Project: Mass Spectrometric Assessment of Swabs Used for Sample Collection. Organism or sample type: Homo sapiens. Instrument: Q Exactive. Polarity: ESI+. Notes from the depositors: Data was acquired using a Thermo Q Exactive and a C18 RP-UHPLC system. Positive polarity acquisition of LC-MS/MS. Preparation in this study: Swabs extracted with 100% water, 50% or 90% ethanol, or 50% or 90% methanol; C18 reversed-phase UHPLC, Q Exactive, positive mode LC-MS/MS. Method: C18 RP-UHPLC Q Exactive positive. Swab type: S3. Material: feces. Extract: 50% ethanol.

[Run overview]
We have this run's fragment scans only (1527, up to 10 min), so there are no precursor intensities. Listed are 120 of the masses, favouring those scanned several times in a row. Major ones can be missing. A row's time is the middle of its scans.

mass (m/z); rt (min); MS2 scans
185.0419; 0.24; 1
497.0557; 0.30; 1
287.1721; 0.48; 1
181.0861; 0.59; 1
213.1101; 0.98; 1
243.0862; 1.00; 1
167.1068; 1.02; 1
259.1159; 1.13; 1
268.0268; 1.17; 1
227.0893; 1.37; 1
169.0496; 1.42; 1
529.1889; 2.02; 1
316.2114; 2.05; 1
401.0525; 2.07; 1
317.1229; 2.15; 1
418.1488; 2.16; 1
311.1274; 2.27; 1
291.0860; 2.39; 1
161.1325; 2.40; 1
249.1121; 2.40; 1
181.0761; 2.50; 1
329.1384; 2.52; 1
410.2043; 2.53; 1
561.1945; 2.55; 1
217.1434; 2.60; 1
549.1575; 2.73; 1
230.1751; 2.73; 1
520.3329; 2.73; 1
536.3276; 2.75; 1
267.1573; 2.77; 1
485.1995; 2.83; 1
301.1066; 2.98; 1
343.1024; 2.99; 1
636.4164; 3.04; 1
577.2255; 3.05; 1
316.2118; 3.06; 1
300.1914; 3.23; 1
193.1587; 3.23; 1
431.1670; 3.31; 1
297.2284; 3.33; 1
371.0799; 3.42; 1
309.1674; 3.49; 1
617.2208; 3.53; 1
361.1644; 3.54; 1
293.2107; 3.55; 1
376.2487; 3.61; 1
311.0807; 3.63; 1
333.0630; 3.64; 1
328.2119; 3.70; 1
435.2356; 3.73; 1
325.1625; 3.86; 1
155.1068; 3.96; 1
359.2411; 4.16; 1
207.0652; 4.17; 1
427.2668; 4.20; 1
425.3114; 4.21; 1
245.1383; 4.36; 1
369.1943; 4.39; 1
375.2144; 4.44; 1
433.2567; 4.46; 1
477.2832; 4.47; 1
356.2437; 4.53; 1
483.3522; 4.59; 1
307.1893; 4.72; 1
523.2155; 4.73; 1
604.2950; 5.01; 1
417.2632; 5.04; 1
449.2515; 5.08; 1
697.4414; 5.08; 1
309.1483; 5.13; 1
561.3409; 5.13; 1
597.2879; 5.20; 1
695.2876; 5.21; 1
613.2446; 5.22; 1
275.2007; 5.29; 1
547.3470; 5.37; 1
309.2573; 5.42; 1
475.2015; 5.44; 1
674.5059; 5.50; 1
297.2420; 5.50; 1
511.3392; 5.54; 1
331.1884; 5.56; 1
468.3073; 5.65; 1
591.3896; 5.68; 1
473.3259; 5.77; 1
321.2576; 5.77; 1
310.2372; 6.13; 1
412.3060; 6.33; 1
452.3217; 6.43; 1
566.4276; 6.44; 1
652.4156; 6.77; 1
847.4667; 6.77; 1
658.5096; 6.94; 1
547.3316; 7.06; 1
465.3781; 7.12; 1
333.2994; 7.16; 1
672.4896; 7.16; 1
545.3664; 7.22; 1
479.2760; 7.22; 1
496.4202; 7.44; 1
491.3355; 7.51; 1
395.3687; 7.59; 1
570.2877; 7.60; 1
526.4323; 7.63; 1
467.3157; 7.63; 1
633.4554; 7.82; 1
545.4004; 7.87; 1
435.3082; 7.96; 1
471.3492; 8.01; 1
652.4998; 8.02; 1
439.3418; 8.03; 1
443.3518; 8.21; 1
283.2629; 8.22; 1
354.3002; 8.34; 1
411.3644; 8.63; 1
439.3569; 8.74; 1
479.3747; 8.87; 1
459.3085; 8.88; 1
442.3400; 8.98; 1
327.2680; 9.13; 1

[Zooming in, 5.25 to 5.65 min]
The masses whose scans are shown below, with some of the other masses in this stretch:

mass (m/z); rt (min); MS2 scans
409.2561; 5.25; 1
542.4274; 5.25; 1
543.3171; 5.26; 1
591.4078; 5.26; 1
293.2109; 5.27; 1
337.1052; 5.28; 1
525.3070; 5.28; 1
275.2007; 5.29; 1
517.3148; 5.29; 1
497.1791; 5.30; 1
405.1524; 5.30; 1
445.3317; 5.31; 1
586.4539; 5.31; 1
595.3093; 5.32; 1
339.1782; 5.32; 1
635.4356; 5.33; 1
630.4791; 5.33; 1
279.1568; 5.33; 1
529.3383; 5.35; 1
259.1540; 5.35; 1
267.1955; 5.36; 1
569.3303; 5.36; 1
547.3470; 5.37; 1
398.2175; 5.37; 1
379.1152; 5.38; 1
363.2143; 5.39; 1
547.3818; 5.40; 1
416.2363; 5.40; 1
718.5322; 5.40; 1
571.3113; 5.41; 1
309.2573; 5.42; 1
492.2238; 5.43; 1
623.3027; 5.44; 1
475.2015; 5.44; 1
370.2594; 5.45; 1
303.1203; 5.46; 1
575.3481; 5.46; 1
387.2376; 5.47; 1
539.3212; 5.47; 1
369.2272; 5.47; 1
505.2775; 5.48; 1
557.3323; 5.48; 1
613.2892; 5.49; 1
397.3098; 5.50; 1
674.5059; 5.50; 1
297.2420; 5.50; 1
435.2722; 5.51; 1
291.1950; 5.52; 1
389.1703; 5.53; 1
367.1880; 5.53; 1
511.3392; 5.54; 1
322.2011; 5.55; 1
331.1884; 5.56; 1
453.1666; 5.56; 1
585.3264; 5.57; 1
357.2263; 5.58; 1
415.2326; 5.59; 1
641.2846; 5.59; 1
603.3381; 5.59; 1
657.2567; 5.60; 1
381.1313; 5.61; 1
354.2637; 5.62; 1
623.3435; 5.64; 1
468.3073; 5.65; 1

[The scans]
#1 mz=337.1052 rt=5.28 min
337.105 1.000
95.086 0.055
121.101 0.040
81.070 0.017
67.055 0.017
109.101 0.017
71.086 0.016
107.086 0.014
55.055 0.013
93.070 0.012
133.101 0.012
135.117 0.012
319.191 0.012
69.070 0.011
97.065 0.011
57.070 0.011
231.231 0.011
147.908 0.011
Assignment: Ion formula probably C18H18NaO5+. A better scan would help confirm this. (p = 0.68)

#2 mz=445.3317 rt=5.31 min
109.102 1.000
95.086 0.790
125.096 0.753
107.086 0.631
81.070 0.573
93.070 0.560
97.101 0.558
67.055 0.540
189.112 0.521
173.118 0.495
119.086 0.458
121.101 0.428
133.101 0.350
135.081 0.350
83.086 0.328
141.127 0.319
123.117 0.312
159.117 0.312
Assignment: Peaks explained: 109.102 C8H13+, 95.086 C7H11+. The ion is C28H45O4+. (p = 0.99)

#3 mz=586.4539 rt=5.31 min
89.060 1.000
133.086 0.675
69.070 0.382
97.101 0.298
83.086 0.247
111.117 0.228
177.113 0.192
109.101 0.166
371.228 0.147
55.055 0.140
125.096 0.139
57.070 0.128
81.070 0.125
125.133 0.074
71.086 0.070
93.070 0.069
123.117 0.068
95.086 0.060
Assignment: Fragment formulas: 133.086 C6H13O3+, 97.101 C7H13+, 89.060 C4H9O2+, 69.070 C5H9+. C29H64NO10+; most likely C29H60O10 as [M+NH4]+. No structure assigned. (p = 0.98).
Ranked candidates for C29H60O10 [M+NH4]+: 0.11 CCCCCCCCCCCC(O)COCCOCCOCCOCCOCCOCCOCCOCCO (in silico); 0.05 CCCCCCCCCCCOCCOCCOCCOCCOCCOCCOCCOCCOCCO; 0.84 other

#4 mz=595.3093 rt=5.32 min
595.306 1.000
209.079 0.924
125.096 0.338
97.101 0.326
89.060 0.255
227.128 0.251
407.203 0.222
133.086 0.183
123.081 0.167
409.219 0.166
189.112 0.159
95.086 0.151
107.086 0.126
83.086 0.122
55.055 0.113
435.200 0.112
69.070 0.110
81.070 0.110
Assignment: Small ions: 133.086 C6H13O3+, 125.096 C8H13O+, 123.081 C8H11O+, 97.101 C7H13+, 89.060 C4H9O2+. Possible markers: 133.086 (polyethylene glycol unit), 89.060 (polyethylene glycol unit). Formula candidates: C29H48NaO11+, score 0.25.

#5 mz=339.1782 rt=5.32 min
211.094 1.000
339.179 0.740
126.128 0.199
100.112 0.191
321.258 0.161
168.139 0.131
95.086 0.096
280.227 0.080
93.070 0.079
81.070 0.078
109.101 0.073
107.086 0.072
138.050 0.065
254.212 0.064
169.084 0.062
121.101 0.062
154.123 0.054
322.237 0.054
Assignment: Ion formula probably C16H28NaO6+. Another ion of the same compound would help confirm this. (p = 0.80)

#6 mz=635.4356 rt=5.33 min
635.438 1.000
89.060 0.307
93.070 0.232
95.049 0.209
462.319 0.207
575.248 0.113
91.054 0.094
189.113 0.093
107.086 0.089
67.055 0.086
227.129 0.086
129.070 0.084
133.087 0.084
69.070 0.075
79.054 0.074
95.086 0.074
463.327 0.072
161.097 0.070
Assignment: Tentatively CCCCCCCCCCCOCCOCCOCCOCCOCCOCCOCCOCCOCCOCCO or a related isomer (C31H64O11, [M+Na]+). Another ion of the same compound would help confirm this. (p = 0.51)

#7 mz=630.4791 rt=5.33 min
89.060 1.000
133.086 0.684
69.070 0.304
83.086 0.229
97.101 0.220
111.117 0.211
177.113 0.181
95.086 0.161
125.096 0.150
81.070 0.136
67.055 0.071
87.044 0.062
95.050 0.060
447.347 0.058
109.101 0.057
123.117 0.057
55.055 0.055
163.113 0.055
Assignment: Elutes with scan 6, and the two masses fit one molecule, C31H64O11, as [M+Na]+ there and [M+NH4]+ here. That would make the ion C31H68NO11+.
Ranked candidates for C31H64O11 [M+NH4]+: 0.07 CCCCCCCCCCCC(O)COCCOCCOCCOCCOCCOCCOCCOCCOCCO (in silico); 0.03 CCCCCCCCCCCOCCOCCOCCOCCOCCOCCOCCOCCOCCOCCO; 0.90 other

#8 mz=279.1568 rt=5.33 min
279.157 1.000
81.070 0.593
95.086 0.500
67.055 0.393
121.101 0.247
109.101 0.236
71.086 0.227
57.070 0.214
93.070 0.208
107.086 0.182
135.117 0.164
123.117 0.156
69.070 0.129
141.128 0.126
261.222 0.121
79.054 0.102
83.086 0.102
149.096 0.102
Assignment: Fragments: 121.101 C9H13+, 109.101 C8H13+, 95.086 C7H11+, 81.070 C6H9+, 71.086 C5H11+, 67.055 C5H7+. Ion formula probably C14H24NaO4+. (p = 0.59)

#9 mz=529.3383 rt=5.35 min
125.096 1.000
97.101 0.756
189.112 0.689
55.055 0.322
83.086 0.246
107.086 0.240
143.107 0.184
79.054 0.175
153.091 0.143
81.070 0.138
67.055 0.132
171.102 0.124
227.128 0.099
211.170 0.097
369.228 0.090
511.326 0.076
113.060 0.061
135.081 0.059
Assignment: Formula candidates: C28H49O9+, score 0.65; C29H45N4O5+, score 0.26. The first would be C28H48O9 as [M+H]+. If C28H49O9+: assigned product ions: 189.112 C9H17O4+, 125.096 C8H13O+, 97.101 C7H13+, 55.055 C4H7+.

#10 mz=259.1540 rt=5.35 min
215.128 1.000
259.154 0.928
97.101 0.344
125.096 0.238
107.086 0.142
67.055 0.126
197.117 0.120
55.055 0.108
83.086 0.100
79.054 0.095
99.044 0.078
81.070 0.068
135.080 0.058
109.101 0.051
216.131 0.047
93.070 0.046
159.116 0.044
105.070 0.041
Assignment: Precursor loses C6H10O5 to 97.101. Assigned product ions: 215.128 C11H19O4+, 125.096 C8H13O+, 97.101 C7H13+. Tentatively 1,4,7-trioxacyclohexadecane-8,16-dione, O=C1CCCCCCCC(=O)OCCOCCO1 or a related isomer (C13H22O5, [M+H]+). (p = 0.51).
Ranked candidates: 0.33 1,4,7-trioxacyclohexadecane-8,16-dione, O=C1CCCCCCCC(=O)OCCOCCO1 as [M+H]+; 0.05 9-[2-(2-hydroxyethoxy)ethoxy]-9-oxononanoic acid, O=C(O)CCCCCCCC(=O)OCCOCCO as [M+H-H2O]+; 0.04 bis(2-hydroxyethyl) nonanedioate, O=C(CCCCCCCC(=O)OCCO)OCCO as [M+H-H2O]+; 0.58 other

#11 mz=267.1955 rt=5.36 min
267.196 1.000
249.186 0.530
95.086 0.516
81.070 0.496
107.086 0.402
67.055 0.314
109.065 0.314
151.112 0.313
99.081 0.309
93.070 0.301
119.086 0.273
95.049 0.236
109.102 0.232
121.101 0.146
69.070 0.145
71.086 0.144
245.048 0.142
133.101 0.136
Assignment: Precursor loses H2O to 249.186. Peaks explained: 95.086 C7H11+, 81.070 C6H9+. C16H27O3+; most likely C16H26O3 as [M+H]+. No structure assigned. (p = 0.82)

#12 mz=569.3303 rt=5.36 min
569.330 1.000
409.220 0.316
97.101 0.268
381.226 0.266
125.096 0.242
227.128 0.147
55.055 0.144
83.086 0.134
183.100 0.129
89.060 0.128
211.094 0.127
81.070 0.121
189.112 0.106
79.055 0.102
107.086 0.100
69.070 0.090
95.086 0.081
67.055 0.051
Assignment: Fragments: 409.220 C20H34NaO7+, 227.128 C12H19O4+, 125.096 C8H13O+, 97.101 C7H13+, 83.086 C6H11+, 55.055 C4H7+. Ion formula probably C28H50NaO10+.

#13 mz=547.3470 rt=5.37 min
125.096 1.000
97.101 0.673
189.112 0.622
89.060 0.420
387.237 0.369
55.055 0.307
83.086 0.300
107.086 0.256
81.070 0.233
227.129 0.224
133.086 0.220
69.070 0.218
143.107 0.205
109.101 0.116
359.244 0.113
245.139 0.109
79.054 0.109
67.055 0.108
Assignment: Assigned ions: 189.112 C9H17O4+, 125.096 C8H13O+, 97.101 C7H13+. Ion formula probably C28H51O10+.

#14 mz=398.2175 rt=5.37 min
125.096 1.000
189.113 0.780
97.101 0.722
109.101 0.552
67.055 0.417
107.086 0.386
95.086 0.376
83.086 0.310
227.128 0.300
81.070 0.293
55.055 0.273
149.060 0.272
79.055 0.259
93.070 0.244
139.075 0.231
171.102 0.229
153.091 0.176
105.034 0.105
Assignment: C20H32NO7+; most likely C20H28O7 as [M+NH4]+. No structure assigned. (p = 0.91). Likely class: Benzene and substituted derivatives. A better scan would help confirm this.
Ranked candidates for C20H28O7 [M+NH4]+: 0.18 O=C(O)CCCCCCCC(=O)OCCOCCOC(=O)c1ccccc1 (in silico); 0.82 other

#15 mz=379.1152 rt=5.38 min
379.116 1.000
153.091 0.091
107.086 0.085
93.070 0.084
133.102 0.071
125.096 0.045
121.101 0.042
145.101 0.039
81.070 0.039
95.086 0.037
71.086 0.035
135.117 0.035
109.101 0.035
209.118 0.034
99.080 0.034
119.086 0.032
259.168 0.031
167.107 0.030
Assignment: Ion formula probably C20H20NaO6+. A better scan would help confirm this. (p = 0.83).
Ranked candidates for C20H20O6 [M+Na]+: 0.11 Pluviatilol, COc1cc(C2OCC3C(c4ccc5c(c4)OCO5)OCC23)ccc1O; 0.89 other

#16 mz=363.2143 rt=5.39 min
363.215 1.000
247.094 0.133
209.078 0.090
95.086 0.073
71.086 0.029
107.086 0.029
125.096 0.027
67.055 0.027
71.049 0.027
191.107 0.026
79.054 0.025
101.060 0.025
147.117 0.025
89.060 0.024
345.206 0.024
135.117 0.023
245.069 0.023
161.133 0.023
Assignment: Assigned product ions: 247.094 C12H16NaO4+, 209.078 C9H14NaO4+, 95.086 C7H11+, 71.086 C5H11+. Ion formula probably C19H32NaO5+. (p = 0.52)

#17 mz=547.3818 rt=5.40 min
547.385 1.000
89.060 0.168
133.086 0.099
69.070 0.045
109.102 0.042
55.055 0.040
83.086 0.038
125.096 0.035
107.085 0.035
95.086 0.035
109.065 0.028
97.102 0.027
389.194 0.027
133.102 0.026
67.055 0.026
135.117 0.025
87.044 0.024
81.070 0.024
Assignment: C27H56NaO9+; most likely C27H56O9 as [M+Na]+. No structure assigned. Another ion of the same compound would help confirm this. (p = 0.77)

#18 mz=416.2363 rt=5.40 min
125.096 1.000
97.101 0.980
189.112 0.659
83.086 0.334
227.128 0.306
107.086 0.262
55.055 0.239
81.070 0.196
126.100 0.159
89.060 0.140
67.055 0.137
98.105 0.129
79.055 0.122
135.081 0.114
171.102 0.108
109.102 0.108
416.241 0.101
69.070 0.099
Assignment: Small ions: 125.096 C8H13O+, 107.086 C8H11+, 97.101 C7H13+, 83.086 C6H11+, 55.055 C4H7+.

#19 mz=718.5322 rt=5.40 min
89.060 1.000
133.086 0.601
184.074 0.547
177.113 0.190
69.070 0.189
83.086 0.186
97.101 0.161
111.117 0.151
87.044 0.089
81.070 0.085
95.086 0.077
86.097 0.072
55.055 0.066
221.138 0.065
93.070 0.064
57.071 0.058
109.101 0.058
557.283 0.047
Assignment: Small ions: 133.086 C6H13O3+, 97.101 C7H13+, 89.060 C4H9O2+, 83.086 C6H11+, 69.070 C5H9+. Possible markers: 133.086 (polyethylene glycol unit), 89.060 (polyethylene glycol unit).

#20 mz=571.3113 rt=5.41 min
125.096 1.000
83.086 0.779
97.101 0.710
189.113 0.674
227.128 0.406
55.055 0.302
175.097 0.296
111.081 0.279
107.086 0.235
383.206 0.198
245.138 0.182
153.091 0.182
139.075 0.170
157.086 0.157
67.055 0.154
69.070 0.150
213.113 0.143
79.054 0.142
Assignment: Peaks explained: 125.096 C8H13O+, 97.101 C7H13+, 83.086 C6H11+. C29H47O11+; most likely C29H46O11 as [M+H]+. No structure assigned. (p = 0.76)

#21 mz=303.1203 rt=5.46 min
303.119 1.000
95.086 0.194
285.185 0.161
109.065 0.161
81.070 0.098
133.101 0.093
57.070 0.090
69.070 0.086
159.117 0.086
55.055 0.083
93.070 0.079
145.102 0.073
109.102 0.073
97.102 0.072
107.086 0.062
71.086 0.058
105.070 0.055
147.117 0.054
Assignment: Peaks explained: 109.065 C7H9O+, 95.086 C7H11+, 81.070 C6H9+. Ion formula probably C15H20NaO5+. (p = 0.88)

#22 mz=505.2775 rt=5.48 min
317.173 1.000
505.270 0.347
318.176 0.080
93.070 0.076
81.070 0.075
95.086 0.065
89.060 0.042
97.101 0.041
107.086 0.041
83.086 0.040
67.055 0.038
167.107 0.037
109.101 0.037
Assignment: Assigned ions: 317.173 C17H26NaO4+, 97.101 C7H13+, 95.086 C7H11+, 93.070 C7H9+, 89.060 C4H9O2+, 81.070 C6H9+. C26H42NaO8+; most likely C26H42O8 as [M+Na]+. No structure assigned. (p = 0.93)

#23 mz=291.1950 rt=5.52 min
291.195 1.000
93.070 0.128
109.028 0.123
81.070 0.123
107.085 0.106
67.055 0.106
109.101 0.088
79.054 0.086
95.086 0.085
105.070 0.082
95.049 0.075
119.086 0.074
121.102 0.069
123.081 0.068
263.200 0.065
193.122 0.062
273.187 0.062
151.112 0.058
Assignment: Fragments: 109.101 C8H13+, 109.028 C6H5O2+, 107.085 C8H11+, 93.070 C7H9+, 81.070 C6H9+, 67.055 C5H7+. Level 3: related to FA 18:4, with +O -H2 (+13.9793 Da). Formula C18H26O3, [M+H]+. The formula is firmer than the structure.

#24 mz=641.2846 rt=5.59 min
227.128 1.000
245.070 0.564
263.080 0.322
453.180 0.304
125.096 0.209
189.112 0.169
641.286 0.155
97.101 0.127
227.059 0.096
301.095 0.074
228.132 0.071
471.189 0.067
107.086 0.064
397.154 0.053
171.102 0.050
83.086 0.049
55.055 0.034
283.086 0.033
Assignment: Small ions: 171.102 C9H15O3+, 125.096 C8H13O+, 107.086 C8H11+, 97.101 C7H13+.

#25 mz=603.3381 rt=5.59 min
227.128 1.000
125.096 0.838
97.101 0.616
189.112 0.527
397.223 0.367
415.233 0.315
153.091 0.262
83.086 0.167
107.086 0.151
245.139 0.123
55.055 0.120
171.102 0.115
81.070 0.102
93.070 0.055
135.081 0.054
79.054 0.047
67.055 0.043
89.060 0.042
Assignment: Fragment formulas: 227.128 C12H19O4+, 189.112 C9H17O4+, 125.096 C8H13O+, 97.101 C7H13+. Ion formula probably C30H51O12+.

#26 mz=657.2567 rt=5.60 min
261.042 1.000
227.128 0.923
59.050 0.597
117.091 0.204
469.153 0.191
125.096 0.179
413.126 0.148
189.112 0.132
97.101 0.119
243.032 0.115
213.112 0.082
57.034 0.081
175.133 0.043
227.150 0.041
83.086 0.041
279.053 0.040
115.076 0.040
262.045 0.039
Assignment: Small ions: 125.096 C8H13O+, 117.091 C6H13O2+, 97.101 C7H13+, 59.050 C3H7O+, 57.034 C3H5O+.

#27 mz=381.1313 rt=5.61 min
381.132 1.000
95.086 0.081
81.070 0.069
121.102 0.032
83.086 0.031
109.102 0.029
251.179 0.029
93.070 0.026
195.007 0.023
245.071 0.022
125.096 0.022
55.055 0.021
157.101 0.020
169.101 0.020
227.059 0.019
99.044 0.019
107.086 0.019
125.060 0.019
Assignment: Fragments: 121.102 C9H13+, 95.086 C7H11+, 83.086 C6H11+, 81.070 C6H9+. Ion formula probably C20H22NaO6+. (p = 0.81)

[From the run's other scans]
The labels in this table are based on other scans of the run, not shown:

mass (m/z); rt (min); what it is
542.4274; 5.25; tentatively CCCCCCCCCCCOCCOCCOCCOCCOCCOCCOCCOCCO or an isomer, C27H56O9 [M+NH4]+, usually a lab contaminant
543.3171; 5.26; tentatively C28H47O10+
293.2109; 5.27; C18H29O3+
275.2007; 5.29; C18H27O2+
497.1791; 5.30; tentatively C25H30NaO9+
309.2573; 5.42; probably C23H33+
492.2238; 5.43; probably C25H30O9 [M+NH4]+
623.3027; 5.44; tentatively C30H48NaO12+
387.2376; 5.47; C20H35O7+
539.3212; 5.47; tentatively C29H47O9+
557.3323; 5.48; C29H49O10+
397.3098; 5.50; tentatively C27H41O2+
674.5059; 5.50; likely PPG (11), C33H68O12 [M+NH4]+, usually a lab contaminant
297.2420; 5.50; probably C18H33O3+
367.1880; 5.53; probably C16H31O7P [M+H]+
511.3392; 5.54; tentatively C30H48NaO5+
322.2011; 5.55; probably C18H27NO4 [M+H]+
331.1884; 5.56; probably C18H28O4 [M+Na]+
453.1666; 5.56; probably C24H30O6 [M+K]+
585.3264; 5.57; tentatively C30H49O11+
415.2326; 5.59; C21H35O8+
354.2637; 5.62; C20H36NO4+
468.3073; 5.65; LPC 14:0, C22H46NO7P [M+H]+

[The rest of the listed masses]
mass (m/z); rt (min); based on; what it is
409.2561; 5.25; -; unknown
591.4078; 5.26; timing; probably [M+Na]+ of the molecule that gives 586.4539 (C29H60O10), in a PEG-type series, so probably a contaminant
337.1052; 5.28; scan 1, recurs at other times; tentatively C18H18NaO5+ (perhaps background, or a peak's tail)
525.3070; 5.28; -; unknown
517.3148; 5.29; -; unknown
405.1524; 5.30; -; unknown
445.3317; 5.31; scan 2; C28H45O4+
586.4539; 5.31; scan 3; probably C29H60O10 [M+NH4]+, in a PEG-type series, so probably a contaminant
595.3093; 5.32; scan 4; unknown
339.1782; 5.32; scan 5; tentatively C16H28NaO6+
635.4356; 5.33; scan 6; tentatively CCCCCCCCCCCOCCOCCOCCOCCOCCOCCOCCOCCOCCOCCO or an isomer, C31H64O11 [M+Na]+, usually a lab contaminant
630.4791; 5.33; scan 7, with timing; probably [M+NH4]+ of the molecule that gives 635.4356 (tentatively CCCCCCCCCCCOCCOCCOCCOCCOCCOCCOCCOCCOCCOCCO or an isomer), usually a lab contaminant
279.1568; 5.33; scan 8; tentatively C14H24NaO4+
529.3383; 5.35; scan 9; unknown
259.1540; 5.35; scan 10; tentatively 1,4,7-trioxacyclohexadecane-8,16-dione or an isomer, C13H22O5 [M+H]+, usually a lab contaminant
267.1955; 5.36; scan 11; probably C16H26O3 [M+H]+
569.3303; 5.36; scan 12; tentatively C28H50NaO10+
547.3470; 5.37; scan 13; tentatively C28H51O10+
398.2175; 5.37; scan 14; probably C20H28O7 [M+NH4]+
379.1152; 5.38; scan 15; tentatively C20H20NaO6+
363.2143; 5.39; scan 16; tentatively C19H32NaO5+
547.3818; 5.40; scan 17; probably C27H56O9 [M+Na]+
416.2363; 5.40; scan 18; unknown
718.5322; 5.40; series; likely an ethoxylated polymer, one of a series with steps of C2H4O
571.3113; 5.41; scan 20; probably C29H46O11 [M+H]+
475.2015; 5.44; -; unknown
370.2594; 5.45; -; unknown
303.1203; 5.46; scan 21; tentatively C15H20NaO5+
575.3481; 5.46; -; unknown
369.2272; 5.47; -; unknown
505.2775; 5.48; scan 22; probably C26H42O8 [M+Na]+
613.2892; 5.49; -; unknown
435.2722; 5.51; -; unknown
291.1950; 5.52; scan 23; probably C18H26O3 [M+H]+
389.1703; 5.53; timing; probably [M+Na]+ of the molecule that gives 367.1880 (C16H31O7P)
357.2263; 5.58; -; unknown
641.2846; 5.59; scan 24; unknown
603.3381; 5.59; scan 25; tentatively C30H51O12+
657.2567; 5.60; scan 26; unknown
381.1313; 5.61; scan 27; tentatively C20H22NaO6+
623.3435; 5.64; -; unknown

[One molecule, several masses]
- At 5.31 min, 2 masses probably come from one molecule, C29H60O10, in a PEG-type series, so probably a contaminant: 586.4539 [M+NH4]+ and 591.4078 [M+Na]+.
- At 5.33 min, 2 masses probably come from one molecule, tentatively CCCCCCCCCCCOCCOCCOCCOCCOCCOCCOCCOCCOCCOCCO or an isomer (C31H64O11), usually a lab contaminant: 635.4356 [M+Na]+ and 630.4791 [M+NH4]+.
- At 5.53 min, 2 masses probably come from one molecule, C16H31O7P: 367.1880 [M+H]+ and 389.1703 [M+Na]+.